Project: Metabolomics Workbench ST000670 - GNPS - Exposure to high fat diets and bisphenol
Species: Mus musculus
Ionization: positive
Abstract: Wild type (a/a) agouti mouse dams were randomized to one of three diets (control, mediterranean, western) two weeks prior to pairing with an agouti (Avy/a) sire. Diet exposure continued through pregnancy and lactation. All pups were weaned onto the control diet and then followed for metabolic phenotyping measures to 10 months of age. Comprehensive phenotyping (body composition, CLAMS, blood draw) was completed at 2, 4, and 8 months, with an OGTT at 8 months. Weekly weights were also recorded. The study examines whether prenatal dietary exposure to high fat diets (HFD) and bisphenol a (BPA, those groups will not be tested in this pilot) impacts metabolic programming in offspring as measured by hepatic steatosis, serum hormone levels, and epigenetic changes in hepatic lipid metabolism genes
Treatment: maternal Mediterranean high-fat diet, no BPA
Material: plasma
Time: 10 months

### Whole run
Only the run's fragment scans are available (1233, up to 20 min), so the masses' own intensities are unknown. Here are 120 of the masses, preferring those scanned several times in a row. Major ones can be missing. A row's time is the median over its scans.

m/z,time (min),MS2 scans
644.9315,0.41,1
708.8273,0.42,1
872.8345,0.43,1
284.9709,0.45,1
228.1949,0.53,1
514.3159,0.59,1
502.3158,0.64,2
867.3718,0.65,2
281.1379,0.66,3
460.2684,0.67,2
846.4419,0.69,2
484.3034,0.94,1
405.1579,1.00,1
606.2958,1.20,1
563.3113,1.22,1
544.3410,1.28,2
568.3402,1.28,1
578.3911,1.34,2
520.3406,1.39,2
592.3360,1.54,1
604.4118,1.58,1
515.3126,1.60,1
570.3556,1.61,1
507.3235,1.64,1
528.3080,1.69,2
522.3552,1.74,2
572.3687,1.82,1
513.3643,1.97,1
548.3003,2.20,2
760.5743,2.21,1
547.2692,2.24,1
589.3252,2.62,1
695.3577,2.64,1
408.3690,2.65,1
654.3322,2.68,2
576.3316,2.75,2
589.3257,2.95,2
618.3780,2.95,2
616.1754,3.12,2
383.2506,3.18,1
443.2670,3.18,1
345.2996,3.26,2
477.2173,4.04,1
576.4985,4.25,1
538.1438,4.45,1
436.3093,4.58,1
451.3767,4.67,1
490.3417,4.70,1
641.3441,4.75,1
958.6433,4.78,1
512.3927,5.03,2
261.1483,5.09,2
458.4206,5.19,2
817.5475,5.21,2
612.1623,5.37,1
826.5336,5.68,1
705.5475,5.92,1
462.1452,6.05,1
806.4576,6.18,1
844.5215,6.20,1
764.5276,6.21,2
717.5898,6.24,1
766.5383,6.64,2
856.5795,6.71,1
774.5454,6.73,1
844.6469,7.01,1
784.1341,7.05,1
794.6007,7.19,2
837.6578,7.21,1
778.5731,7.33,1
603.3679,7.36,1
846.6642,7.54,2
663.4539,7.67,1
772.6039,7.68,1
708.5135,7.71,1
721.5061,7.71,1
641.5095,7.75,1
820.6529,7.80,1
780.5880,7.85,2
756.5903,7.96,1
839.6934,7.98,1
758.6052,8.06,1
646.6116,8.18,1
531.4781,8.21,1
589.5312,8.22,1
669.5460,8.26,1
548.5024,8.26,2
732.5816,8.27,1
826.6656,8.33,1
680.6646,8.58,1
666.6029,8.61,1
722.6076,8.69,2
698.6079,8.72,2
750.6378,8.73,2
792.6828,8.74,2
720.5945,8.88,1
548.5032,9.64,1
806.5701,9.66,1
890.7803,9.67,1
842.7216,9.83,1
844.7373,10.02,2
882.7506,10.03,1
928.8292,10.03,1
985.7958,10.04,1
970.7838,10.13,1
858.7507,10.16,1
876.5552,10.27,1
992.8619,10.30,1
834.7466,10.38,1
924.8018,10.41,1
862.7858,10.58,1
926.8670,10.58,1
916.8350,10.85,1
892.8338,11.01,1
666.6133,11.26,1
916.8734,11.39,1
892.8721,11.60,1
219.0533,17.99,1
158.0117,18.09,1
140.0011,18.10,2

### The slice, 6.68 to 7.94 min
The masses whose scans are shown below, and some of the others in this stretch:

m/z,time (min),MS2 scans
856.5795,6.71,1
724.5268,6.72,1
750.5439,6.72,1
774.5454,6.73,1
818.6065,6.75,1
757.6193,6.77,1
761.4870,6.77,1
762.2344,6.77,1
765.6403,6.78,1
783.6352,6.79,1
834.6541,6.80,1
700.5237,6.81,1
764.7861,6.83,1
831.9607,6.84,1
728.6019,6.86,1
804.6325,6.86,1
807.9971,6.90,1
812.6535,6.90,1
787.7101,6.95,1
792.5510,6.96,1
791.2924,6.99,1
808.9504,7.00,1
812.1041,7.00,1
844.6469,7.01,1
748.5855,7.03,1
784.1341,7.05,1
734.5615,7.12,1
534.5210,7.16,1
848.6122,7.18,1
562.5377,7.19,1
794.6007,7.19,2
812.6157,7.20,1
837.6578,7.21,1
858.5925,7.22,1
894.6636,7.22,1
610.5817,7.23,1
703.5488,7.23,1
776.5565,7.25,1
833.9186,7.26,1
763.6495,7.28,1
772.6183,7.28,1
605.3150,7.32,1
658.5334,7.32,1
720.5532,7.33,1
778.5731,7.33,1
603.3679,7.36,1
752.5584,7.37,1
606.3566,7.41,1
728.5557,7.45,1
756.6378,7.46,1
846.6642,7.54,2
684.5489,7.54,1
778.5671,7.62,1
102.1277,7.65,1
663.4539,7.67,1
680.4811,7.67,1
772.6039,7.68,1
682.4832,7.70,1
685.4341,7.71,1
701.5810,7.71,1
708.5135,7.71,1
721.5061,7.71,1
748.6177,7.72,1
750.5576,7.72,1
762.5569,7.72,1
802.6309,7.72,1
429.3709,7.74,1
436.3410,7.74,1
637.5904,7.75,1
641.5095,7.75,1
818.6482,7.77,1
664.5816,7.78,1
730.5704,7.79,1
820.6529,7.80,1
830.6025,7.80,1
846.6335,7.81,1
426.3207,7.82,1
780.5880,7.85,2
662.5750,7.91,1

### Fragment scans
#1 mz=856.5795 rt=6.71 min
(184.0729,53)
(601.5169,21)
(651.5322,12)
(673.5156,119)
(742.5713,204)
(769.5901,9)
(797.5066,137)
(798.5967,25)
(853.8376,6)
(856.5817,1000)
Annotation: The ion is C48H84NNaO8P+. Likely class: Glycerophospholipids.
Peaks:
- 856.5817 precursor
- 797.5066 C45H75NaO8P+

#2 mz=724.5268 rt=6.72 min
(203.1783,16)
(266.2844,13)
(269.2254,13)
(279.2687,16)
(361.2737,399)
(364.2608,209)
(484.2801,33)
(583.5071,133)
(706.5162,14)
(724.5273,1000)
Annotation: The ion is C41H75NO7P+. Likely class: Glycerophospholipids.
Peaks:
- 724.5273 precursor
- 583.5071 C39H67O3+
- 484.2801 C25H43NO6P+
- 361.2737 C23H37O3+
- 279.2687 C19H35O+
- 203.1783 C15H23+

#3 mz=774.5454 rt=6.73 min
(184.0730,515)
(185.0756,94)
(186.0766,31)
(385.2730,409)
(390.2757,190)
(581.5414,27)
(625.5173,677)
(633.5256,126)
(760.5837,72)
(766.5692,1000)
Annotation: Best ion formula, uncertain: C45H77NO7P+. Likely class: Glycerophospholipids.
Peaks:
- 633.5256 C43H69O3+
- 390.2757 C20H41NO4P+
- 184.0730 C5H15NO4P+

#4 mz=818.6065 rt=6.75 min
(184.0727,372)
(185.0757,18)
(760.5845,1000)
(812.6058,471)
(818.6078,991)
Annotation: Best ion formula, uncertain: C48H85NO7P+. This scan alone may not settle the call. Much of the strong signal is not assigned to this ion.

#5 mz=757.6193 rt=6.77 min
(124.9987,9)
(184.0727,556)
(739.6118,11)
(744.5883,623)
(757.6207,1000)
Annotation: The ion is C43H86N2O6P+.

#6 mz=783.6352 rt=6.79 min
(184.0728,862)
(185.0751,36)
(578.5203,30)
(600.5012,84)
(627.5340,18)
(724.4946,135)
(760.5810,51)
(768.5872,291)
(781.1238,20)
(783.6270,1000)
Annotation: Ion C45H88N2O6P+, likely [M+H]+ of C45H87N2O6P; structure open. This scan alone may not settle the call.
Peaks:
- 184.0728 C5H15NO4P+

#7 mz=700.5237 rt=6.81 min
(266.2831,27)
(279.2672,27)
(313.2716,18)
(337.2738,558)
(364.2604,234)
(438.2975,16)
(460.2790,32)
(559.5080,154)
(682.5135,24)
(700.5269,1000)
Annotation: A weak lead: PE O-34:3, C39H74NO7P, [M+H]+.
Peaks:
- 700.5269 precursor
- 682.5135 C39H73NO6P+
- 559.5080 C37H67O3+
- 460.2790 C23H43NO6P+
- 364.2604 C18H39NO4P+
- 337.2738 C21H37O3+
- 279.2672 C19H35O+
- 266.2831 C18H36N+

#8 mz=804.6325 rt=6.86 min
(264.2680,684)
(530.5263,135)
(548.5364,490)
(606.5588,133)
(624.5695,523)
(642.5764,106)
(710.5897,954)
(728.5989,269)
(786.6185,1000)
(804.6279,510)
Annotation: Ion C48H86NO8+, likely [M+H]+ of C48H85NO8; structure open. Likely class: Sphingolipids.
Peaks:
- 804.6279 precursor
- 786.6185 C48H84NO7+
- 728.5989 C42H82NO8+
- 710.5897 C42H80NO7+
- 624.5695 C42H74NO2+
- 606.5588 C42H72NO+
- 548.5364 C36H70NO2+
- 530.5263 C36H68NO+
- 264.2680 C18H34N+

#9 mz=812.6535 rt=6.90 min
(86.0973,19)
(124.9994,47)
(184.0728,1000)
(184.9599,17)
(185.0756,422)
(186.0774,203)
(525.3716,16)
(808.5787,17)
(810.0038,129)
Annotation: Level 4: C47H91NO7P+.
Peaks:
- 184.0728 C5H15NO4P+
- 124.9994 C2H6O4P+

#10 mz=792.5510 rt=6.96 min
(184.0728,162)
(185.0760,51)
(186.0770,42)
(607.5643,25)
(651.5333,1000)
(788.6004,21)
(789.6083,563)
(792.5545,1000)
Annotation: Best ion formula, uncertain: C45H79NO8P+. This scan alone may not settle the call.
Peaks:
- 792.5545 precursor
- 651.5333 C43H71O4+
- 184.0728 C5H15NO4P+

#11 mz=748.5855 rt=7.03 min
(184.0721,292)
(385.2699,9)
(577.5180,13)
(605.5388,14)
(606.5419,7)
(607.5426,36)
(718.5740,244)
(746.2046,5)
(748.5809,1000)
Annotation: Level 3: PC 33:0 | C41H82NO8P | [M+H]+.
Peaks:
- 748.5809 precursor
- 718.5740 C40H81NO7P+
- 607.5426 C35H76O5P+
- 577.5180 C37H69O4+
- 184.0721 C5H15NO4P+

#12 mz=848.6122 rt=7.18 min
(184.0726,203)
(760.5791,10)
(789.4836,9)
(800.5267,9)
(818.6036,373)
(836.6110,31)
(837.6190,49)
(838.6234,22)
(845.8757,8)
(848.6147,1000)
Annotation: Best ion formula, uncertain: C49H87NO8P+. Likely class: Glycerophospholipids.
Peaks:
- 848.6147 precursor
- 818.6036 C48H85NO7P+
- 184.0726 C5H15NO4P+

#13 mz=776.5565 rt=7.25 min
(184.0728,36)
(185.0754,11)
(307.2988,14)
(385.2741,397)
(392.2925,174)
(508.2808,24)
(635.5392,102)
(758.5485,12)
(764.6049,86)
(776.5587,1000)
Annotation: The ion is C45H79NO7P+. Likely class: Glycerophospholipids.
Peaks:
- 776.5587 precursor
- 635.5392 C43H71O3+
- 508.2808 C27H43NO6P+
- 385.2741 C25H37O3+
- 184.0728 C5H15NO4P+

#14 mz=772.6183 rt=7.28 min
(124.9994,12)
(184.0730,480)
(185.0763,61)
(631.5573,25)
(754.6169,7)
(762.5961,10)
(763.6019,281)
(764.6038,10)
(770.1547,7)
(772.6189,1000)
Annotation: [M+H]+ of PC O-36:2, C44H86NO7P (rule-based lipid annotation).
Peaks:
- 772.6189 precursor
- 184.0730 C5H15NO4P+

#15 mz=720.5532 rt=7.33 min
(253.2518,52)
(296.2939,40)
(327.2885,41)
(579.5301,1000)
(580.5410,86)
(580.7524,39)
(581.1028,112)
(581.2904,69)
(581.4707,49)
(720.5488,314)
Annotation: Fragments are those of a phosphatidylethanolamine. Mass fits PE 34:0, C39H78NO8P, as [M+H]+. Sum composition; the individual chains are not resolved.
Peaks:
- 720.5488 precursor
- 579.5301 C37H71O4+
- 327.2885 C20H39O3+
- 253.2518 C17H33O+

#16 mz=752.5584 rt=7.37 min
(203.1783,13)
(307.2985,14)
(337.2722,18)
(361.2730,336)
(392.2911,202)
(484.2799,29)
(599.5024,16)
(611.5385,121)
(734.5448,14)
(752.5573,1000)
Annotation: The ion is C43H79NO7P+. Likely class: Glycerophospholipids.
Peaks:
- 752.5573 precursor
- 734.5448 C43H77NO6P+
- 611.5385 C41H71O3+
- 599.5024 C39H67O4+
- 484.2799 C25H43NO6P+
- 392.2911 C20H43NO4P+
- 361.2730 C23H37O3+
- 337.2722 C21H37O3+
- 307.2985 C21H39O+

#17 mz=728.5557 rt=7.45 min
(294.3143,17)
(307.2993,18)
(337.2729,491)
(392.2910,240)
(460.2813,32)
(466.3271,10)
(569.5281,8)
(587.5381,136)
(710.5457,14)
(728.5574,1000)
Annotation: A weak lead: PE O-36:3, C41H78NO7P, [M+H]+.
Peaks:
- 728.5574 precursor
- 587.5381 C39H71O3+
- 460.2813 C23H43NO6P+
- 392.2910 C20H43NO4P+
- 337.2729 C21H37O3+

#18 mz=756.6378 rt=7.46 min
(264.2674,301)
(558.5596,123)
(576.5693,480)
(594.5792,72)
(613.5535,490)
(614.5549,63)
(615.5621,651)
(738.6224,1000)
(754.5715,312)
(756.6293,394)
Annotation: Level 3: HexCer 18:1;O2/20:0 | C44H85NO8 | [M+H]+.
Peaks:
- 756.6293 precursor
- 738.6224 C44H84NO7+
- 613.5535 C41H73O3+
- 594.5792 C38H76NO3+
- 576.5693 C38H74NO2+
- 558.5596 C38H72NO+
- 264.2674 C18H34N+

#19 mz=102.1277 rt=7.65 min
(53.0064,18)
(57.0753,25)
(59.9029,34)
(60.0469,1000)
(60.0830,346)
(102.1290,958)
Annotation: Best ion formula, uncertain: C6H16N+.

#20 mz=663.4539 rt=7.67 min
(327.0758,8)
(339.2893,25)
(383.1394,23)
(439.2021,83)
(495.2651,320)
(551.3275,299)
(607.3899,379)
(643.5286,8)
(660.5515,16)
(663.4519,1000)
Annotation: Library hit: Tris(2,4-di-tert-butylphenyl)phosphate; C42H63O4P; [M+H]+; CC(C)(C)c1ccc(OP(=O)(Oc2ccc(C(C)(C)C)cc2C(C)(C)C)Oc2ccc(C(C)(C)C)cc2C(C)(C)C)c(C(C)(C)C)c1. No standard was run, so an isomer is possible. Compound class: Organic acids and derivatives / Organic phosphoric acids and derivatives.
Peaks:
- 663.4519 precursor
- 607.3899 C38H56O4P+
- 551.3275 C34H48O4P+
- 495.2651 C30H40O4P+
- 439.2021 C26H32O4P+
- 383.1394 C22H24O4P+

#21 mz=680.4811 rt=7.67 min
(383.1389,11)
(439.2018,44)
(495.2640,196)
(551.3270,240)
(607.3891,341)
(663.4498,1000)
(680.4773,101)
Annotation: Comes out with scan 20, and together they fit one molecule, C42H63O4P, as [M+H]+ there and [M+NH4]+ here. Likely Tris(2,4-di-tert-butylphenyl)phosphate, CC(C)(C)c1ccc(OP(=O)(Oc2ccc(C(C)(C)C)cc2C(C)(C)C)Oc2ccc(C(C)(C)C)cc2C(C)(C)C)c(C(C)(C)C)c1 (C42H63O4P, [M+NH4]+).
Chance of each structure for C42H63O4P [M+NH4]+:
- Tris(2,4-di-tert-butylphenyl)phosphate, CC(C)(C)c1ccc(OP(=O)(Oc2ccc(C(C)(C)C)cc2C(C)(C)C)Oc2ccc(C(C)(C)C)cc2C(C)(C)C)c(C(C)(C)C)c1, p=0.73
- tris(3,5-ditert-butylphenyl) phosphate, CC(C)(C)c1cc(OP(=O)(Oc2cc(C(C)(C)C)cc(C(C)(C)C)c2)Oc2cc(C(C)(C)C)cc(C(C)(C)C)c2)cc(C(C)(C)C)c1, p=0.04
- something else, p=0.23
Peaks:
- 680.4773 precursor
- 663.4498 C42H64O4P+
- 607.3891 C38H56O4P+
- 551.3270 C34H48O4P+
- 495.2640 C30H40O4P+
- 439.2018 C26H32O4P+

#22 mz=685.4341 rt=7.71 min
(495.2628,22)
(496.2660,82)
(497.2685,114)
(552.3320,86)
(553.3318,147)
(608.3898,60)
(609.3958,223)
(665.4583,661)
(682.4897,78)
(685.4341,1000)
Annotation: Appears at about the same time as scan 20, and together they fit one molecule, C42H63O4P, as [M+H]+ there and [M+Na]+ here. So this ion is probably C42H63NaO4P+.

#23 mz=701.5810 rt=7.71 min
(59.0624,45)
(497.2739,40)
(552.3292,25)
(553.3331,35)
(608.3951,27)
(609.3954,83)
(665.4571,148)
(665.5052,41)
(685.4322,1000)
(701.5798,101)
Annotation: Best ion formula, uncertain: C43H77N2O5+. Another ion of the same compound would help confirm this. Much of the strong signal is not assigned to this ion.

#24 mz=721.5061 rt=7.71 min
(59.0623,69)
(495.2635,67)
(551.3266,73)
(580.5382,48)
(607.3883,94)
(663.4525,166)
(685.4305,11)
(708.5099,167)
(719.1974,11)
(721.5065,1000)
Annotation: Best ion formula, uncertain: C44H70N2O4P+. Another ion of the same compound would help confirm this.
Peaks:
- 721.5065 precursor
- 663.4525 C42H64O4P+
- 607.3883 C38H56O4P+
- 551.3266 C34H48O4P+
- 495.2635 C30H40O4P+

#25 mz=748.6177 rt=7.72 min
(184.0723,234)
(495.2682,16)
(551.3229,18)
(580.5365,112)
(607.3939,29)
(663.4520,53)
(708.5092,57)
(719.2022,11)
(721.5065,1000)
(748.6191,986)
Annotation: Best ion formula, uncertain: C42H87NO7P+.

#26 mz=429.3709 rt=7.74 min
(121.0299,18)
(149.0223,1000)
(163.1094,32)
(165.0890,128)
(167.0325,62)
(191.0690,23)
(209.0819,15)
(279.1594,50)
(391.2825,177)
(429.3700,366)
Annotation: The ion is C29H49O2+. This scan alone may not settle the call. Much of the strong signal is not assigned to this ion.

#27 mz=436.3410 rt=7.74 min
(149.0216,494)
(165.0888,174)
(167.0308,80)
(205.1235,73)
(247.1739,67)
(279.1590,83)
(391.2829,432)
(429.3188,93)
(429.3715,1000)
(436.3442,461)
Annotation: Best ion formula, uncertain: C26H46NO4+. This spectrum alone may not be enough to confirm it. Much of the strong signal is not assigned to this ion.

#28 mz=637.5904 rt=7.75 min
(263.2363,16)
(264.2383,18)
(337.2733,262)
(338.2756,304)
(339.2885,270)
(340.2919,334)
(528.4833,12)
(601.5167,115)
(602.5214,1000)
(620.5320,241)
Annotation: Best ion formula, uncertain: C39H77N2O4+. Much of the strong signal is not assigned to this ion.

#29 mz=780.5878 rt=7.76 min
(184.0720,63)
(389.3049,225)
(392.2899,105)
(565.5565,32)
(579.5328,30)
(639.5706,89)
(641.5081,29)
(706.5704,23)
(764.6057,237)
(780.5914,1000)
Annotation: The ion is C45H83NO7P+.
Peaks:
- 780.5914 precursor
- 639.5706 C43H75O3+
- 579.5328 C37H71O4+
- 565.5565 C37H73O3+
- 392.2899 C20H43NO4P+
- 389.3049 C25H41O3+
- 184.0720 C5H15NO4P+

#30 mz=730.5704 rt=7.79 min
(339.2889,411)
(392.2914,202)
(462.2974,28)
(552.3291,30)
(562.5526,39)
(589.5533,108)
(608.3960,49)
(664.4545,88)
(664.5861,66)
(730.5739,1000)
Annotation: The ion is C41H81NO7P+.
Peaks:
- 730.5739 precursor
- 589.5533 C39H73O3+
- 562.5526 C37H72NO2+
- 462.2974 C23H45NO6P+
- 392.2914 C20H43NO4P+
- 339.2889 C21H39O3+

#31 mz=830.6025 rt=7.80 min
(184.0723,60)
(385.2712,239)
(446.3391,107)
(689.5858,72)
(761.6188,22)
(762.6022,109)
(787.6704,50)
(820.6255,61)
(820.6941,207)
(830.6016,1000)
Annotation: Best ion formula, uncertain: C49H85NO7P+. Likely class: Glycerophospholipids.
Peaks:
- 830.6016 precursor
- 689.5858 C47H77O3+
- 184.0723 C5H15NO4P+

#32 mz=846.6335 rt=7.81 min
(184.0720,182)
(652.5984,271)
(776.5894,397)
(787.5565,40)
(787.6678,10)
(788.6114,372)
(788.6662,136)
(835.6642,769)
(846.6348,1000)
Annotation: Best ion formula, uncertain: C48H90NNaO7P+. Likely class: Glycerophospholipids.
Peaks:
- 846.6348 precursor
- 788.6114 C48H85O6P+•
- 787.5565 C45H81NaO7P+

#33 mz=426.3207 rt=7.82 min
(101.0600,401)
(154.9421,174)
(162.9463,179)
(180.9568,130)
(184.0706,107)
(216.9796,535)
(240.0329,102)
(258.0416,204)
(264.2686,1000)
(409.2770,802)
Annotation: Neutral losses: C6H10O5 to 264.2686. By mass alone: 101.0600 C5H9O2+.

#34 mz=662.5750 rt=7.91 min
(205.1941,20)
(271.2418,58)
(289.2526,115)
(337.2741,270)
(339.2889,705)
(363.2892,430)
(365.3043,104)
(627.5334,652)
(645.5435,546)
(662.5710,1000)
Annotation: Level 3: DG 38:4 | C41H72O5 | [M+NH4]+.
Peaks:
- 662.5710 precursor
- 645.5435 C41H73O5+
- 627.5334 C41H71O4+
- 365.3043 C23H41O3+
- 363.2892 C23H39O3+
- 339.2889 C21H39O3+
- 337.2741 C21H37O3+
- 289.2526 C20H33O+
- 271.2418 C20H31+

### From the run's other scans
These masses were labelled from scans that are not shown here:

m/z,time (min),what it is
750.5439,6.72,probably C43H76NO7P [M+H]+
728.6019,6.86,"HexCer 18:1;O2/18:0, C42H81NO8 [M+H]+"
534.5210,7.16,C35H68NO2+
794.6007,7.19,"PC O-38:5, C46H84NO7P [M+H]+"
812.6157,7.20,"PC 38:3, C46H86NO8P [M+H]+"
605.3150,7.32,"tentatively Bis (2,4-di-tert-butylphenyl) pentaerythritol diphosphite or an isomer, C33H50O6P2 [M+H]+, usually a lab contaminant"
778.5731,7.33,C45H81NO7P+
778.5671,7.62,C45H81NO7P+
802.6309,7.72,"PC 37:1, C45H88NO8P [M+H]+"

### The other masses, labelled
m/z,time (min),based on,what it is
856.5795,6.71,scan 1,C48H84NNaO8P+
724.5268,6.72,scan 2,C41H75NO7P+
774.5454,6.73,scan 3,tentatively C45H77NO7P+
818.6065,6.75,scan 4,tentatively C48H85NO7P+ (the spectrum may be mixed)
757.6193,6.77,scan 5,probably C43H86N2O6P+
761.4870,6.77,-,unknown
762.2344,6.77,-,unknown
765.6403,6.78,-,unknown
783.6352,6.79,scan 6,probably C45H87N2O6P [M+H]+
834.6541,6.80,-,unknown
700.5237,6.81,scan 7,"tentatively PE O-34:3, C39H74NO7P [M+H]+"
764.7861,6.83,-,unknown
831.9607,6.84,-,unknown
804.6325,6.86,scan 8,probably C48H85NO8 [M+H]+
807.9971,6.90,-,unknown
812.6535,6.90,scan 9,C47H91NO7P+
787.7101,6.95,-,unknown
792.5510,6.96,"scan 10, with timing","tentatively C45H79NO8P+, though it may just be [M+2Na-H]+ of the molecule that gives 748.5855 (PC 33:0)"
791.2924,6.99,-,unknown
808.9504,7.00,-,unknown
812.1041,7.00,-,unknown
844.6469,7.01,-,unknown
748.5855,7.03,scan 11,"PC 33:0, C41H82NO8P [M+H]+"
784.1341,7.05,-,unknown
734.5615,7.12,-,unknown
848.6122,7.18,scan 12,tentatively C49H87NO8P+
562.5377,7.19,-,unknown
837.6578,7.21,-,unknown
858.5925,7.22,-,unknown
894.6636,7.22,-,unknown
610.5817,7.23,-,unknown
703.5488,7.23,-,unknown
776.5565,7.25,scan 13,C45H79NO7P+
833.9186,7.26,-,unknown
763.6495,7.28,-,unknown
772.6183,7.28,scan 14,"PC O-36:2, C44H86NO7P [M+H]+"
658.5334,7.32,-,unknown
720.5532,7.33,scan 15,"PE 34:0, C39H78NO8P [M+H]+"
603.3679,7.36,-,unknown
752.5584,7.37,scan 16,C43H79NO7P+
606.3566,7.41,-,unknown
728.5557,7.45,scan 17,"tentatively PE O-36:3, C41H78NO7P [M+H]+"
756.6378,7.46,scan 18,"HexCer 18:1;O2/20:0, C44H85NO8 [M+H]+"
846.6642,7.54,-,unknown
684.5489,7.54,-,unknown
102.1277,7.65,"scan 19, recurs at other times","tentatively C6H16N+ (perhaps background, or a peak's tail)"
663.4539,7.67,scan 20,"putatively Tris(2,4-di-tert-butylphenyl)phosphate, C42H63O4P [M+H]+, usually a lab contaminant"
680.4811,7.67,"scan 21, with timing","probably [M+NH4]+ of the molecule that gives 663.4539 (putatively Tris(2,4-di-tert-butylphenyl)phosphate), usually a lab contaminant"
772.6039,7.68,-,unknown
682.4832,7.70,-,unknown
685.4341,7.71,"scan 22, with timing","probably [M+Na]+ of the molecule that gives 663.4539 (putatively Tris(2,4-di-tert-butylphenyl)phosphate), usually a lab contaminant"
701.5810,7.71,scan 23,tentatively C43H77N2O5+ (the spectrum may be mixed)
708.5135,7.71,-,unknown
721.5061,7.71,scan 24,tentatively C44H70N2O4P+
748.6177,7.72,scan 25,tentatively C42H87NO7P+
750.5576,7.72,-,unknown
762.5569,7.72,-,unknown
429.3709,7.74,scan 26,probably C29H49O2+ (the spectrum may be mixed)
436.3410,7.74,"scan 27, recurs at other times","tentatively C26H46NO4+ (the spectrum may be mixed) (perhaps background, or a peak's tail)"
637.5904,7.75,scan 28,tentatively C39H77N2O4+ (the spectrum may be mixed)
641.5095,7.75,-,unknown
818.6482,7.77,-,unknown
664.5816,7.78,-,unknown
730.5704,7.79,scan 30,C41H81NO7P+
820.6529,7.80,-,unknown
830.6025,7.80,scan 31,tentatively C49H85NO7P+
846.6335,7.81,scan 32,tentatively C48H90NNaO7P+
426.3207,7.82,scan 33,unknown
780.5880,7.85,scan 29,C45H83NO7P+
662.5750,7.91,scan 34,"DG 38:4, C41H72O5 [M+NH4]+"

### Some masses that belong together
- At 7.67 min, 3 masses probably come from one molecule, putatively Tris(2,4-di-tert-butylphenyl)phosphate (C42H63O4P), usually a lab contaminant: 663.4539 [M+H]+, 685.4341 [M+Na]+ and 680.4811 [M+NH4]+.